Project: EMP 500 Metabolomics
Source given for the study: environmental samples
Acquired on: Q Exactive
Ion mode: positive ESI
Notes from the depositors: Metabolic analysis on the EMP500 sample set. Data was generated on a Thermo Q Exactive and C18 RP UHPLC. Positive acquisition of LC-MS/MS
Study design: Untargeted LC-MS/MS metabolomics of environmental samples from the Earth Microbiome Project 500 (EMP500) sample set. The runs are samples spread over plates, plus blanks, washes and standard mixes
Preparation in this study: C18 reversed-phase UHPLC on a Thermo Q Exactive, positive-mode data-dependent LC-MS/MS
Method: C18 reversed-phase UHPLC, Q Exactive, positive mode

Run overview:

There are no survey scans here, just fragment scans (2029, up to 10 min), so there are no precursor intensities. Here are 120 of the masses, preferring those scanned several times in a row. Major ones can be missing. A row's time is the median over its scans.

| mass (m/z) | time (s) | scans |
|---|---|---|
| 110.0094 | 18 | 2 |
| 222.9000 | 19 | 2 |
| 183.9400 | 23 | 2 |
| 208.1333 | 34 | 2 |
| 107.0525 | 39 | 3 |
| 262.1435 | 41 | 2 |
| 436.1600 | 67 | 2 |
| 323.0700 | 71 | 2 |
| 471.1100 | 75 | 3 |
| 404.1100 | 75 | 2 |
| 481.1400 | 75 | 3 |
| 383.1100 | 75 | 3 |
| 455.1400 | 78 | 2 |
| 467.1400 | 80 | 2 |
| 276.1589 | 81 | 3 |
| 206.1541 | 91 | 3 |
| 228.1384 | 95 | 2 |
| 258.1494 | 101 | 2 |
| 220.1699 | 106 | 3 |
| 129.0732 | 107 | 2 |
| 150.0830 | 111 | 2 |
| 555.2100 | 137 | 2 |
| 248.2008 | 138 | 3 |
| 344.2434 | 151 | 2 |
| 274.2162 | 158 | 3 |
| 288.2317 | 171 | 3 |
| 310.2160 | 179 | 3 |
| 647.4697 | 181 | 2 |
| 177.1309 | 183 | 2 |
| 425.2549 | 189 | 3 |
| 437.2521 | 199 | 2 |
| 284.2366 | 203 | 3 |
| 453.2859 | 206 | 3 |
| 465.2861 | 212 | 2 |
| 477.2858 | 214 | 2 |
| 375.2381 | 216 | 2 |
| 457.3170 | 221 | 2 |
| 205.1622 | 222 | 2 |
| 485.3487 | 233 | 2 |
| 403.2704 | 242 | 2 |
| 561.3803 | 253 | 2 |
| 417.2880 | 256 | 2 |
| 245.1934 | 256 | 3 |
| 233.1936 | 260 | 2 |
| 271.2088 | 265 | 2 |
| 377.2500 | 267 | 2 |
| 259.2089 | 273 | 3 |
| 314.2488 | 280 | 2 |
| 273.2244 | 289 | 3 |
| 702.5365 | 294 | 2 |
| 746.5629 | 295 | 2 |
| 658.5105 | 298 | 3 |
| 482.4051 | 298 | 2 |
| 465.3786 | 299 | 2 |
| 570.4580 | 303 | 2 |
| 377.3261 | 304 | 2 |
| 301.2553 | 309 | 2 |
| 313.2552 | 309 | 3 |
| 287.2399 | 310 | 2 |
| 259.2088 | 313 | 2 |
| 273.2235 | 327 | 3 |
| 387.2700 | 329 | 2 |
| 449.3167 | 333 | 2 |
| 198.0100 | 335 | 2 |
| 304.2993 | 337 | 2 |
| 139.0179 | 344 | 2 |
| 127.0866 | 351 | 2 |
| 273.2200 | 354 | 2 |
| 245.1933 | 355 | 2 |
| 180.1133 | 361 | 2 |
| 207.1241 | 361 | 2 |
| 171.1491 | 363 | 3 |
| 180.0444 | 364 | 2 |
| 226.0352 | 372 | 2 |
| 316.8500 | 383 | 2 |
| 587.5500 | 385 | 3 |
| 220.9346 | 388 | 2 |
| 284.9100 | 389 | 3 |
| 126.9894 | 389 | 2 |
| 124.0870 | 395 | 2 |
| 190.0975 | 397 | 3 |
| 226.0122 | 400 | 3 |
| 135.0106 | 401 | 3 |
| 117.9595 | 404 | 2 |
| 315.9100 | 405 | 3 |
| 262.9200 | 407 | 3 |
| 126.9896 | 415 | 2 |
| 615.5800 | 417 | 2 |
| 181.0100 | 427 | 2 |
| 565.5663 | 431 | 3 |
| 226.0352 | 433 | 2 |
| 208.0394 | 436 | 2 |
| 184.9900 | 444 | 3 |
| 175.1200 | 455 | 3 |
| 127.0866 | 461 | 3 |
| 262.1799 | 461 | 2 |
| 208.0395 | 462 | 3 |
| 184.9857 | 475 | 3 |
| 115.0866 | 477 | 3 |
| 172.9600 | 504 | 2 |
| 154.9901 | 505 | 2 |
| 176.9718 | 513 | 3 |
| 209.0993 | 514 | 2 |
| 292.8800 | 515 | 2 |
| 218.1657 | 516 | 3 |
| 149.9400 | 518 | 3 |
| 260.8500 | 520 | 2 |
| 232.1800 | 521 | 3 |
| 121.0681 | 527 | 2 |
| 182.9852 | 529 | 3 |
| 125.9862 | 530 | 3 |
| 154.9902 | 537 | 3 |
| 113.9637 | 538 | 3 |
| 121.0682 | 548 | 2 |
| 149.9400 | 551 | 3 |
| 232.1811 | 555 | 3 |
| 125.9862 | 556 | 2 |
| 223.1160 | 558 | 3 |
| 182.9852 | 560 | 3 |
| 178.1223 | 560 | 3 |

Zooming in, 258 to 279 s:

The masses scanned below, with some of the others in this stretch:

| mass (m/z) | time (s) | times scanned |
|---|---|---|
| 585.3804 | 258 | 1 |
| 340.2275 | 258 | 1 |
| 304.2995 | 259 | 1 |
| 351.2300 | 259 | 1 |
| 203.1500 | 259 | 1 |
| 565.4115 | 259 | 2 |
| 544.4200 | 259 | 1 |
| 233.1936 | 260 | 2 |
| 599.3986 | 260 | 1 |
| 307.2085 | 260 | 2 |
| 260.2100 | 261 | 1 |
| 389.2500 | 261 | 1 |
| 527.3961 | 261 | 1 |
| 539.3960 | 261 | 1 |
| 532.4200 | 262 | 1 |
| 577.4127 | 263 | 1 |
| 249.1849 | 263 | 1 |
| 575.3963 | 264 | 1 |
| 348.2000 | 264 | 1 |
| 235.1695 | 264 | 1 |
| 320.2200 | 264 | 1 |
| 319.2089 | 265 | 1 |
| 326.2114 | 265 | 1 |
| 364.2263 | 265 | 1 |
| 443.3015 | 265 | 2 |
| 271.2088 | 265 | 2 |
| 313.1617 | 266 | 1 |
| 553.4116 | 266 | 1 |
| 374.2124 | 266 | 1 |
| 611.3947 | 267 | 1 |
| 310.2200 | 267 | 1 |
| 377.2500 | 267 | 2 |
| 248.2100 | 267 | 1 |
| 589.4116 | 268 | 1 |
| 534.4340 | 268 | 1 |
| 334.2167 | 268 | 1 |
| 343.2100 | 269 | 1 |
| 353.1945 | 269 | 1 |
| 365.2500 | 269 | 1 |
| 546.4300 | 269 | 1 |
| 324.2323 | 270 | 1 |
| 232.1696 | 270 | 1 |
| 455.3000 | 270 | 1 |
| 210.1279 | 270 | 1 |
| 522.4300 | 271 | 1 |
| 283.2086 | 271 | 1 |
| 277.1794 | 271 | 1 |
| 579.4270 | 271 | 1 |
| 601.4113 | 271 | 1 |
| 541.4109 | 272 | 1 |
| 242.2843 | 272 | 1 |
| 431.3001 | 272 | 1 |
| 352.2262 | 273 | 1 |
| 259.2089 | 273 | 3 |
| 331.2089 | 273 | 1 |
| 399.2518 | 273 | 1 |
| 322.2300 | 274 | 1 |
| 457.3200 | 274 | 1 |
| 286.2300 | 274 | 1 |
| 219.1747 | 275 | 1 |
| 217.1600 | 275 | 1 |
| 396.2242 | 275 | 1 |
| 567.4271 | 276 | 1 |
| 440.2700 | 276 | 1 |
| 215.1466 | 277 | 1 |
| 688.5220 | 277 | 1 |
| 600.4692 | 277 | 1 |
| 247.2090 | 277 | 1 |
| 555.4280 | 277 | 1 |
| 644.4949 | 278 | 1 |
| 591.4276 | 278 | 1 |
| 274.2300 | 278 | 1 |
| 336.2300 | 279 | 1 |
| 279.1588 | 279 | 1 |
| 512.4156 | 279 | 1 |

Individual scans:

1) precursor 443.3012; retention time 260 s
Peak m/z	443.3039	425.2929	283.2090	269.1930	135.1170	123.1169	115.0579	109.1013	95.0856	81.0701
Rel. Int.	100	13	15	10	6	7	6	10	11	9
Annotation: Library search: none. Tentative formulas, best first: C25H47O2S2+, score 0.52. If C25H47O2S2+: assigned ions: 425.2929 C25H45OS2+, 283.2090 C17H31OS+, 269.1930 C16H29OS+, 135.1170 C10H15+, 123.1169 C9H15+, 115.0579 C6H11S+, 109.1013 C8H13+, 95.0856 C7H11+, 81.0701 C6H9+.

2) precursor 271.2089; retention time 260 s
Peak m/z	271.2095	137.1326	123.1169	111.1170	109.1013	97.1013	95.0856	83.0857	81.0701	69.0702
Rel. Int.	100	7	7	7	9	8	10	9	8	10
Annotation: The ion is C16H31OS+. Confidence 0.95.
Annotated peaks:
- 69.0702: C5H9+
- 81.0701: C6H9+ (C10H22OS lost)
- 83.0857: C6H11+ (C10H20OS lost)
- 95.0856: C7H11+ (C9H20OS lost)
- 97.1013: C7H13+ (C9H18OS lost)
- 109.1013: C8H13+ (C8H18OS lost)
- 111.1170: C8H15+ (C8H16OS lost)
- 123.1169: C9H15+ (C7H16OS lost)
- 137.1326: C10H17+ (C6H14OS lost)
- 271.2095: precursor

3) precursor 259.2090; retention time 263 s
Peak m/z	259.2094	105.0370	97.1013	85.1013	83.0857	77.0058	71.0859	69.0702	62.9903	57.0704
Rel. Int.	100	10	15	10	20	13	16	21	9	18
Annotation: Ion formula probably C15H31OS+. Confidence 0.59.
Annotated peaks:
- 57.0704: C4H9+
- 62.9903: CH3OS+ (C14H28 lost)
- 69.0702: C5H9+ (C10H22OS lost)
- 71.0859: C5H11+ (C10H20OS lost)
- 77.0058: C2H5OS+ (C13H26 lost)
- 83.0857: C6H11+ (C9H20OS lost)
- 85.1013: C6H13+ (C9H18OS lost)
- 97.1013: C7H13+ (C8H18OS lost)
- 105.0370: C4H9OS+ (C11H22 lost)
- 259.2094: precursor
Possible structures for C15H30OS [M+H]+ (probability):
- 10% 1-sulfinylpentadecane, CCCCCCCCCCCCCCC=S=O
- 90% none of these

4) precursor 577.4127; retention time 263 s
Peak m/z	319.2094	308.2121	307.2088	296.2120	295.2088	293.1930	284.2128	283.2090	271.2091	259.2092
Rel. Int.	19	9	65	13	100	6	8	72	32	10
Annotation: Ion formula probably C30H58NO9+. What was isolated is the M+1 isotope of that ion.

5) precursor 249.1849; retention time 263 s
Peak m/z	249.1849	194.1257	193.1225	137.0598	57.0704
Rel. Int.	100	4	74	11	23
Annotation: [M+H]+ of C16H24O2, probably 3',5'-Bis(tert-butyl)-4'-hydroxyacetophenone, CC(=O)c1cc(C(C)(C)C)c(O)c(C(C)(C)C)c1. Confidence 0.76.
Annotated peaks:
- 57.0704: C4H9+ (piece *C(C)(C)C)
- 137.0598: C8H9O2+ (C8H16 lost)
- 193.1225: C12H17O2+ (piece *c1cc(C(C)=O)cc(C(C)(C)C)c1O)
- 249.1849: precursor
Possible structures for C16H24O2 [M+H]+ (probability):
- 76% 3',5'-Bis(tert-butyl)-4'-hydroxyacetophenone, CC(=O)c1cc(C(C)(C)C)c(O)c(C(C)(C)C)c1
- 3% 1-(3,5-ditert-butyl-2-hydroxyphenyl)ethanone, CC(=O)c1cc(C(C)(C)C)cc(C(C)(C)C)c1O
- 3% 7-tert-butyl-2,2,8-trimethyl-3,4-dihydrochromen-6-ol, Cc1c2c(cc(O)c1C(C)(C)C)CCC(C)(C)O2
- 18% none of these

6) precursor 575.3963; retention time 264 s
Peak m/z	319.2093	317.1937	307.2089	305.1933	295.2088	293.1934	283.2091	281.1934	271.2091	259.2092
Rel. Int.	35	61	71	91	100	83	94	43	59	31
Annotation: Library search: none. No confident formula.

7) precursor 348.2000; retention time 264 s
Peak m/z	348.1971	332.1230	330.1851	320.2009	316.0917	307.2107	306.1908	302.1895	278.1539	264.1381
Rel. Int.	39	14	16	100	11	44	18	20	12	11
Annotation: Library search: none. No confident formula. Mass differences fit C2H2O to 306.1908.

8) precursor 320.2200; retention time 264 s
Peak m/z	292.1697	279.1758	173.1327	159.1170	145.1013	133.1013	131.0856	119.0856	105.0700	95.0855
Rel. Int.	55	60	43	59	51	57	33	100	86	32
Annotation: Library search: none. No confident formula. Small ions: 119.0856 C9H11+, 105.0700 C8H9+, 95.0855 C7H11+.

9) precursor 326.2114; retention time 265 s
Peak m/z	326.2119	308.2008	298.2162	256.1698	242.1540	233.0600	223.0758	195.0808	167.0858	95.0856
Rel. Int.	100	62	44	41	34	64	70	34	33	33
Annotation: Ion formula probably C21H28NO2+. Confidence 0.81.
Annotated peaks:
- 95.0856: C7H11+
- 167.0858: C13H11+ (C8H17NO2 lost)
- 195.0808: C14H11O+ (C7H17NO lost)
- 242.1540: C16H20NO+ (C5H8O lost)
- 256.1698: C17H22NO+ (C4H6O lost)
- 298.2162: C20H28NO+ (CO lost)
- 308.2008: C21H26NO+ (H2O lost)
- 326.2119: precursor

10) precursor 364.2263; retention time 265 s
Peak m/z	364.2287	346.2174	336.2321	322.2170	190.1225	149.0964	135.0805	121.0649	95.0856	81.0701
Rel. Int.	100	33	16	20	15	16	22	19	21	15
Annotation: Ion formula probably C24H30NO2+. Confidence 0.57.
Annotated peaks:
- 81.0701: C6H9+
- 95.0856: C7H11+
- 121.0649: C8H9O+
- 135.0805: C9H11O+
- 149.0964: C10H13O+
- 190.1225: C12H16NO+ (C12H14O lost)
- 322.2170: C22H28NO+ (C2H2O lost)
- 336.2321: C23H30NO+ (CO lost)
- 346.2174: C24H28NO+ (H2O lost)
- 364.2287: precursor

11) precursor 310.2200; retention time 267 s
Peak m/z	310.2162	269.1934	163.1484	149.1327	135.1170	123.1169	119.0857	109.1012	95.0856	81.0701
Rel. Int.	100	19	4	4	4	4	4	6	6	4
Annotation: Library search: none. Tentative formulas, best first: C18H32NOS+, score 0.87. If right, neutral C18H31NOS, [M+H]+. If C18H32NOS+: assigned product ions: 269.1934 C16H29OS+, 163.1484 C12H19+, 149.1327 C11H17+, 135.1170 C10H15+, 123.1169 C9H15+, 119.0857 C9H11+, 109.1012 C8H13+, 95.0856 C7H11+, 81.0701 C6H9+.

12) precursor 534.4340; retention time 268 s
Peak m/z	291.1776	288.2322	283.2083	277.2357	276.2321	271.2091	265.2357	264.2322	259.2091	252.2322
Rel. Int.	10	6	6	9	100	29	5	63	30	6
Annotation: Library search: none. Tentative formulas, best first: C33H60NO2S+, score 0.77. If right, neutral C33H59NO2S, [M+H]+. If C33H60NO2S+: assigned product ions: 291.1776 C18H27OS+, 288.2322 C19H30NO+, 283.2083 C17H31OS+, 276.2321 C18H30NO+, 271.2091 C16H31OS+, 264.2322 C17H30NO+, 259.2091 C15H31OS+, 252.2322 C16H30NO+.

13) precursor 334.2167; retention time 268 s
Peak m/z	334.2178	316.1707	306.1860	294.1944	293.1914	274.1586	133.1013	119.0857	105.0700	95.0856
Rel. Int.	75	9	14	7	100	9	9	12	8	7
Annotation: The ion is best explained as C23H28NO+.
Annotated peaks:
- 95.0856: C7H11+
- 105.0700: C8H9+
- 119.0857: C9H11+
- 133.1013: C10H13+
- 274.1586: C20H20N+ (C3H8O lost)
- 293.1914: C21H25O+ (C2H3N lost)
- 306.1860: C21H24NO+ (C2H4 lost)
- 334.2178: precursor

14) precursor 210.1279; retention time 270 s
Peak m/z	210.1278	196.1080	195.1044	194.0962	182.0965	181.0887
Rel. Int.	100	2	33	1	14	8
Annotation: Likely formula C15H15N ([M+H]+, ion C15H16N+). Confidence 0.99.
Annotated peaks:
- 181.0887: C13H11N+•
- 182.0965: C13H12N+ (C2H4 lost)
- 194.0962: C14H12N+ (CH4 lost)
- 195.1044: C14H13N+•
- 210.1278: precursor

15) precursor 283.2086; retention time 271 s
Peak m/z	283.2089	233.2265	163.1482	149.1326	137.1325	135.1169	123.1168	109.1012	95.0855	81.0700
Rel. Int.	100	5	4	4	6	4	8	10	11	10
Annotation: Ion formula probably C17H31OS+. Confidence 0.61.
Annotated peaks:
- 81.0700: C6H9+
- 95.0855: C7H11+ (C10H20OS lost)
- 109.1012: C8H13+ (C9H18OS lost)
- 123.1168: C9H15+ (C8H16OS lost)
- 135.1169: C10H15+ (C7H16OS lost)
- 137.1325: C10H17+ (C7H14OS lost)
- 149.1326: C11H17+ (C6H14OS lost)
- 163.1482: C12H19+ (C5H12OS lost)
- 233.2265: C17H29+ (H2OS lost)
- 283.2089: precursor

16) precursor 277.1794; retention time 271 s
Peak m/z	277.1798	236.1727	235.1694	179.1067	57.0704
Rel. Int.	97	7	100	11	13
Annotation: Tentatively (2,6-ditert-butyl-4-formylphenyl) acetate, CC(=O)Oc1c(C(C)(C)C)cc(C=O)cc1C(C)(C)C or a related isomer (C17H24O3, [M+H]+). Confidence 0.51.
Annotated peaks:
- 57.0704: C4H9+
- 179.1067: C11H15O2+ (C6H10O lost)
- 235.1694: C15H23O2+ (C2H2O lost)
- 277.1798: precursor
Possible structures for C17H24O3 [M+H]+ (probability):
- 27% (2,6-ditert-butyl-4-formylphenyl) acetate, CC(=O)Oc1c(C(C)(C)C)cc(C=O)cc1C(C)(C)C
- 5% (2,4-ditert-butyl-6-formylphenyl) acetate, CC(=O)Oc1c(C=O)cc(C(C)(C)C)cc1C(C)(C)C
- 3% (3,6-ditert-butyl-2-formylphenyl) acetate, CC(=O)Oc1c(C(C)(C)C)ccc(C(C)(C)C)c1C=O
- 3% CC(=O)OC=C1C=C(C(C)(C)C)C(=O)C(C(C)(C)C)=C1
- 62% none of these

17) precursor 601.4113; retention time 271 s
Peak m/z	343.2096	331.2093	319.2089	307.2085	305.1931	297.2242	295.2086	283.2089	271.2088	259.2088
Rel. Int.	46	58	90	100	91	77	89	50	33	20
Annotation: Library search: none. No confident formula.

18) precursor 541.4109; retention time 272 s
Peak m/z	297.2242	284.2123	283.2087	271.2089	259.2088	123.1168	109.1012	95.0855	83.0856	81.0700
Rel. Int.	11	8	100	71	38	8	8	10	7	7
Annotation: The ion at 271.2089 would be the monomer if this is a proton-bound dimer. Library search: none. No confident formula. Small ions: 123.1168 C9H15+, 109.1012 C8H13+, 95.0855 C7H11+, 83.0856 C6H11+, 81.0700 C6H9+.

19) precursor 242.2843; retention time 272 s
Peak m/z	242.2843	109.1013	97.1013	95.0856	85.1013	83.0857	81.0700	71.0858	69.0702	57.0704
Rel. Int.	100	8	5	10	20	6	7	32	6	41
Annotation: The ion is C16H36N+. Confidence 1.00. Likely class: Organonitrogen compounds.
Annotated peaks:
- 57.0704: C4H9+ (C12H27N lost)
- 69.0702: C5H9+
- 71.0858: C5H11+ (C11H25N lost)
- 83.0857: C6H11+
- 85.1013: C6H13+ (C10H23N lost)
- 97.1013: C7H13+
- 242.2843: precursor

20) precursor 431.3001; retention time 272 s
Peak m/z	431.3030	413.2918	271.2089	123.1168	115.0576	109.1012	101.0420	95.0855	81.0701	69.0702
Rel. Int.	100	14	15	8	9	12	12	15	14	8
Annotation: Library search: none. No confident formula. Small ions: 123.1168 C9H15+, 109.1012 C8H13+, 95.0855 C7H11+, 81.0701 C6H9+, 69.0702 C5H9+.

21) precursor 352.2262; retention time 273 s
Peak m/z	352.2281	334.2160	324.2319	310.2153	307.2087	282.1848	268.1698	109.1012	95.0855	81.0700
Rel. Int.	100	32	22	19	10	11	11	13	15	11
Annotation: Ion formula probably C23H30NO2+. Confidence 0.59.
Annotated peaks:
- 81.0700: C6H9+
- 95.0855: C7H11+
- 109.1012: C8H13+
- 268.1698: C18H22NO+ (C5H8O lost)
- 282.1848: C19H24NO+ (C4H6O lost)
- 310.2153: C21H28NO+ (C2H2O lost)
- 324.2319: C22H30NO+ (CO lost)
- 334.2160: C23H28NO+ (H2O lost)
- 352.2281: precursor

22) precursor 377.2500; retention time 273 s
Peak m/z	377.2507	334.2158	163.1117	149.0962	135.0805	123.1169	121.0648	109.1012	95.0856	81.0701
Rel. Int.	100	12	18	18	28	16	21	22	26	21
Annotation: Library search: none. No confident formula. Small ions: 123.1169 C9H15+, 109.1012 C8H13+, 95.0856 C7H11+, 81.0701 C6H9+.

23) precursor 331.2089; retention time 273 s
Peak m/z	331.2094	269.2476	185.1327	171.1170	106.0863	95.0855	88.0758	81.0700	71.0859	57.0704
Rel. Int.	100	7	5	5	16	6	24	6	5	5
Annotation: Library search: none. No confident formula. Small ions: 171.1170 C13H15+, 106.0863 C4H12NO2+, 95.0855 C7H11+, 88.0758 C4H10NO+, 81.0700 C6H9+, 71.0859 C5H11+, 57.0704 C4H9+.

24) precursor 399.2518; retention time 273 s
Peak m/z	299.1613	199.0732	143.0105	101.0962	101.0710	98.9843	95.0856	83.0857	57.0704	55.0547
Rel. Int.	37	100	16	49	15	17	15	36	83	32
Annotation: C18H39O7P, seen as [M+H]+; assigned to Tri(butoxyethyl)phosphate, CCCCOCCOP(=O)(OCCOCCCC)OCCOCCCC. Confidence 0.93. Likely class: Organic phosphoric acids and derivatives.
Annotated peaks:
- 55.0547: C4H7+
- 57.0704: C4H9+ (piece *CCCC)
- 83.0857: C6H11+
- 95.0856: C7H11+
- 98.9843: H4O4P+
- 101.0962: C6H13O+ (piece *CCOCCCC)
- 143.0105: C2H8O5P+
- 199.0732: C6H16O5P+
- 299.1613: C12H28O6P+ (piece *OP(=O)(OCCOCCCC)OCCOCCCC)
Possible structures for C18H39O7P [M+H]+ (probability):
- 93% Tri(butoxyethyl)phosphate, CCCCOCCOP(=O)(OCCOCCCC)OCCOCCCC
- 7% none of these

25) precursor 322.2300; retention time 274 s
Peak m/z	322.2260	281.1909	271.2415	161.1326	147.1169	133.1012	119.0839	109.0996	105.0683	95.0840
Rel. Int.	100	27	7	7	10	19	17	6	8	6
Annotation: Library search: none. No confident formula. Small ions: 161.1326 C12H17+, 147.1169 C11H15+, 133.1012 C10H13+.

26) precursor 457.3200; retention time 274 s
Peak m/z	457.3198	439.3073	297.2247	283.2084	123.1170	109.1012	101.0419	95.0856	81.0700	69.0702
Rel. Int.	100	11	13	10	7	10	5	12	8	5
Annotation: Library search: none. No confident formula. Small ions: 123.1170 C9H15+, 109.1012 C8H13+, 95.0856 C7H11+, 81.0700 C6H9+, 69.0702 C5H9+.

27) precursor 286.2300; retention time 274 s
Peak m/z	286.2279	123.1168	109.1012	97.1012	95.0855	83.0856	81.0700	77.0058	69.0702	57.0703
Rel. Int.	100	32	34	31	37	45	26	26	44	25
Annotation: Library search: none. No confident formula. Small ions: 123.1168 C9H15+, 109.1012 C8H13+, 97.1012 C7H13+, 95.0855 C7H11+, 83.0856 C6H11+, 81.0700 C6H9+, 69.0702 C5H9+, 57.0703 C4H9+.

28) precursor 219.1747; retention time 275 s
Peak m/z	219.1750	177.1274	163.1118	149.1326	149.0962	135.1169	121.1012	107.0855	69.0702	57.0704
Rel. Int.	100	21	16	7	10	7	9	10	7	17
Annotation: The ion is C15H23O+. Confidence 1.00.
Annotated peaks:
- 57.0704: C4H9+ (C11H14O lost)
- 69.0702: C5H9+ (C10H14O lost)
- 107.0855: C8H11+ (C7H12O lost)
- 121.1012: C9H13+ (C6H10O lost)
- 135.1169: C10H15+ (C5H8O lost)
- 149.0962: C10H13O+ (C5H10 lost)
- 149.1326: C11H17+ (C4H6O lost)
- 163.1118: C11H15O+ (C4H8 lost)
- 177.1274: C12H17O+ (C3H6 lost)
- 219.1750: precursor

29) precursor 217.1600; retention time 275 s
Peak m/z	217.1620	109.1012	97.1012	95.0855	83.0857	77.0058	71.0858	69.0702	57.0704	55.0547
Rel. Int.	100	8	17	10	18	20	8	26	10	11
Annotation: Likely formula C12H24OS ([M+H]+, ion C12H25OS+). Confidence 0.75.
Annotated peaks:
- 55.0547: C4H7+ (C8H18OS lost)
- 57.0704: C4H9+ (C8H16OS lost)
- 69.0702: C5H9+ (C7H16OS lost)
- 71.0858: C5H11+ (C7H14OS lost)
- 77.0058: C2H5OS+ (C10H20 lost)
- 83.0857: C6H11+ (C6H14OS lost)
- 95.0855: C7H11+
- 97.1012: C7H13+ (C5H12OS lost)
- 109.1012: C8H13+
- 217.1620: precursor

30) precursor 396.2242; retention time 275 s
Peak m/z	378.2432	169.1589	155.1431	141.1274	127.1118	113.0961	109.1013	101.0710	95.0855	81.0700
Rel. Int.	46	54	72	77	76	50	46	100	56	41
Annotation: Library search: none. Tentative formulas, best first: C18H30N5O5+, score 0.09. Small ions: 109.1013 C8H13+, 101.0710 C4H9N2O+, 95.0855 C7H11+, 81.0700 C6H9+.

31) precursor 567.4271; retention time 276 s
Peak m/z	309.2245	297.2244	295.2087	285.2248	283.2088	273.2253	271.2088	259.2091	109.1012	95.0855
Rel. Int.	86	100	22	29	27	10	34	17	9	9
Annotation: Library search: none. No confident formula. Small ions: 109.1012 C8H13+, 95.0855 C7H11+.

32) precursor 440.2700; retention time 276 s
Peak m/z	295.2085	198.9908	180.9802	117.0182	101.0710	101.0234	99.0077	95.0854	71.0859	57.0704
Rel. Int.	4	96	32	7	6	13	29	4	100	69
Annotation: Docusate, C20H38O7S, [M+NH4]+, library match (level 2). SMILES CCCCC(CC)COC(=O)CC(C(=O)OCC(CC)CCCC)S(=O)(=O)O. Belongs to Lipids and lipid-like molecules / Fatty Acyls.
Annotated peaks:
- 57.0704: C4H9+ (piece *CCCC)
- 71.0859: C5H11+
- 99.0077: C4H3O3+
- 101.0234: C4H5O3+
- 117.0182: C4H5O4+
- 180.9802: C4H5O6S+
- 198.9908: C4H7O7S+

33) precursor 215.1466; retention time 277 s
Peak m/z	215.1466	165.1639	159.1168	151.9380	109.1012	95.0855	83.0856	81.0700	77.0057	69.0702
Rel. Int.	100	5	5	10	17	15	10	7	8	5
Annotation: Ion formula probably C12H23OS+. Confidence 0.65.
Annotated peaks:
- 69.0702: C5H9+ (C7H14OS lost)
- 77.0057: C2H5OS+ (C10H18 lost)
- 81.0700: C6H9+ (C6H14OS lost)
- 83.0856: C6H11+ (C6H12OS lost)
- 95.0855: C7H11+ (C5H12OS lost)
- 109.1012: C8H13+ (C4H10OS lost)
- 165.1639: C12H21+ (H2OS lost)
- 215.1466: precursor

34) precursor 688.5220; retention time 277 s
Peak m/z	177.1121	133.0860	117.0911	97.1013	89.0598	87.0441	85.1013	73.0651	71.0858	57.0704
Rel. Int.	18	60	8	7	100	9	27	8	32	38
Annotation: Tentatively CCCCCCCCCCCCOCCOCCOCCOCCOCCOCCOCCOCCOCCOCCOCCO or a related isomer (C34H70O12, [M+NH4]+). Confidence 0.57. Likely class: Organooxygen compounds.
Annotated peaks:
- 57.0704: C4H9+
- 71.0858: C5H11+
- 73.0651: C4H9O+
- 85.1013: C6H13+
- 87.0441: C4H7O2+
- 89.0598: C4H9O2+
- 97.1013: C7H13+
- 117.0911: C6H13O2+
- 133.0860: C6H13O3+
- 177.1121: C8H17O4+

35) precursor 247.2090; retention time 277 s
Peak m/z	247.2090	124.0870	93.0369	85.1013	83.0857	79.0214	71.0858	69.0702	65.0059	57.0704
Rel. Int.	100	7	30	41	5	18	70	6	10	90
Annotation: Likely formula C14H30OS ([M+H]+, ion C14H31OS+). Confidence 0.94.
Annotated peaks:
- 57.0704: C4H9+ (C10H22OS lost)
- 65.0059: CH5OS+ (C13H26 lost)
- 69.0702: C5H9+
- 71.0858: C5H11+ (C9H20OS lost)
- 79.0214: C2H7OS+ (C12H24 lost)
- 83.0857: C6H11+
- 85.1013: C6H13+ (C8H18OS lost)
- 93.0369: C3H9OS+ (C11H22 lost)
- 247.2090: precursor
Possible structures for C14H30OS [M+H]+ (probability):
- 47% 1-ethylsulfinyldodecane, CCCCCCCCCCCCS(=O)CC
- 53% none of these

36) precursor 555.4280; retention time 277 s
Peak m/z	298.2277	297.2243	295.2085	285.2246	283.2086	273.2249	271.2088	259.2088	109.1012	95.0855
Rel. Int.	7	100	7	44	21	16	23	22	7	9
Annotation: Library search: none. No confident formula. Small ions: 109.1012 C8H13+, 95.0855 C7H11+.

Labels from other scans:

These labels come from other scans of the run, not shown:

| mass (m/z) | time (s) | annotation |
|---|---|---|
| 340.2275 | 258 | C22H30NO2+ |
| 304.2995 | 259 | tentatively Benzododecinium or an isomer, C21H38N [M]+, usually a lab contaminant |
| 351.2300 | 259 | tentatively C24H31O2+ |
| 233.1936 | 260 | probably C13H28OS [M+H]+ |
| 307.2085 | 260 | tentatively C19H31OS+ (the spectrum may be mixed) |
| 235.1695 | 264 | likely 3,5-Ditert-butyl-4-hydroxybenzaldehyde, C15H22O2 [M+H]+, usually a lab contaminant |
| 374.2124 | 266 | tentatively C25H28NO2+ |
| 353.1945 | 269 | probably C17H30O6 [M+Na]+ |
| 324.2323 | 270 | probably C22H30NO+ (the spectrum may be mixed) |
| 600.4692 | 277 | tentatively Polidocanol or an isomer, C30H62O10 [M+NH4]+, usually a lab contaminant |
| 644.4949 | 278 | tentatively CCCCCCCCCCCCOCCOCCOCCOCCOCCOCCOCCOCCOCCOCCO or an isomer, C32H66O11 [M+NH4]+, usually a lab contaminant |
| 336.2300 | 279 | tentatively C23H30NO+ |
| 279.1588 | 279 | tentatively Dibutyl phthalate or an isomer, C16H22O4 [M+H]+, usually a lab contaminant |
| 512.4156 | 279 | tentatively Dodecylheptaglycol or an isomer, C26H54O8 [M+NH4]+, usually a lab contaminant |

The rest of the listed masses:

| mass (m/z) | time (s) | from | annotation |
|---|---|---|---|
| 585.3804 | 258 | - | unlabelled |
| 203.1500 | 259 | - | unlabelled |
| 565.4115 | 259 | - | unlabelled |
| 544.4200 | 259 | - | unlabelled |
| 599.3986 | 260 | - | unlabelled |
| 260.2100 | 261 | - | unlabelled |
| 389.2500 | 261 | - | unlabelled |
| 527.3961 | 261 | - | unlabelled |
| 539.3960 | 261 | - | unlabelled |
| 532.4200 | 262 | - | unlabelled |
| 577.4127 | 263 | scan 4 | perhaps an isotope peak of C30H58NO9+ |
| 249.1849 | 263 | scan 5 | likely 3',5'-Bis(tert-butyl)-4'-hydroxyacetophenone, C16H24O2 [M+H]+, usually a lab contaminant |
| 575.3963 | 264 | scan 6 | unlabelled |
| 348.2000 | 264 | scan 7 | unlabelled |
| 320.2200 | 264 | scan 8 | unlabelled |
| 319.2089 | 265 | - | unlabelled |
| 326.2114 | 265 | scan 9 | tentatively C21H28NO2+ |
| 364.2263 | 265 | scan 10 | tentatively C24H30NO2+ |
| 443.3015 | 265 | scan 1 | unlabelled |
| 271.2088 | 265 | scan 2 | C16H31OS+ |
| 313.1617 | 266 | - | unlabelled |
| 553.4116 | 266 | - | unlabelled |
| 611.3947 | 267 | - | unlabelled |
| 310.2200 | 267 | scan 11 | unlabelled |
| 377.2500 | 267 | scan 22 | unlabelled |
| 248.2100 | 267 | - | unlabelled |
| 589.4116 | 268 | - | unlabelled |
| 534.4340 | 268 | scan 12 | unlabelled |
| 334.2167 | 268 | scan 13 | C23H28NO+ |
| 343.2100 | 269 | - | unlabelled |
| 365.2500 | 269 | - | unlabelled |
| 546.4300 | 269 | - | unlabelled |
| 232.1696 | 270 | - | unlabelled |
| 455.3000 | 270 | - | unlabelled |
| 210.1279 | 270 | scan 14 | probably C15H15N [M+H]+ |
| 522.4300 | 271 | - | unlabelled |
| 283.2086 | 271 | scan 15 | tentatively C17H31OS+ |
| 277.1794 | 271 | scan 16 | tentatively (2,6-ditert-butyl-4-formylphenyl) acetate or an isomer, C17H24O3 [M+H]+, usually a lab contaminant |
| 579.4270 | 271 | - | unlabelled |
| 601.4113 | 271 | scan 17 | unlabelled |
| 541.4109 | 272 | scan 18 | unlabelled |
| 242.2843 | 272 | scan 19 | C16H36N+ |
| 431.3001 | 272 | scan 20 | unlabelled |
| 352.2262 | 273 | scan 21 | tentatively C23H30NO2+ |
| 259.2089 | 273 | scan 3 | tentatively C15H31OS+ |
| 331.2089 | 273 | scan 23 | unlabelled |
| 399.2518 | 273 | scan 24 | Tri(butoxyethyl)phosphate, C18H39O7P [M+H]+, usually a lab contaminant |
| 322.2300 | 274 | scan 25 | unlabelled |
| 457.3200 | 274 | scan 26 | unlabelled |
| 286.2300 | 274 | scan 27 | unlabelled |
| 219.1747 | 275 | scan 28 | C15H23O+ |
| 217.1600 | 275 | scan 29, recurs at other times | probably C12H24OS [M+H]+ (perhaps background, or a peak's tail) |
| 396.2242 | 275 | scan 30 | unlabelled |
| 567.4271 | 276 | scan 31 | unlabelled |
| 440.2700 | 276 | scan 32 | putatively Docusate, C20H38O7S [M+NH4]+, usually a lab contaminant |
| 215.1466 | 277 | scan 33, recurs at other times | tentatively C12H23OS+ (perhaps background, or a peak's tail) |
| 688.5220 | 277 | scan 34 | tentatively CCCCCCCCCCCCOCCOCCOCCOCCOCCOCCOCCOCCOCCOCCOCCO or an isomer, C34H70O12 [M+NH4]+, usually a lab contaminant |
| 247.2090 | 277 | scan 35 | probably C14H30OS [M+H]+ |
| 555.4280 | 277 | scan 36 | unlabelled |
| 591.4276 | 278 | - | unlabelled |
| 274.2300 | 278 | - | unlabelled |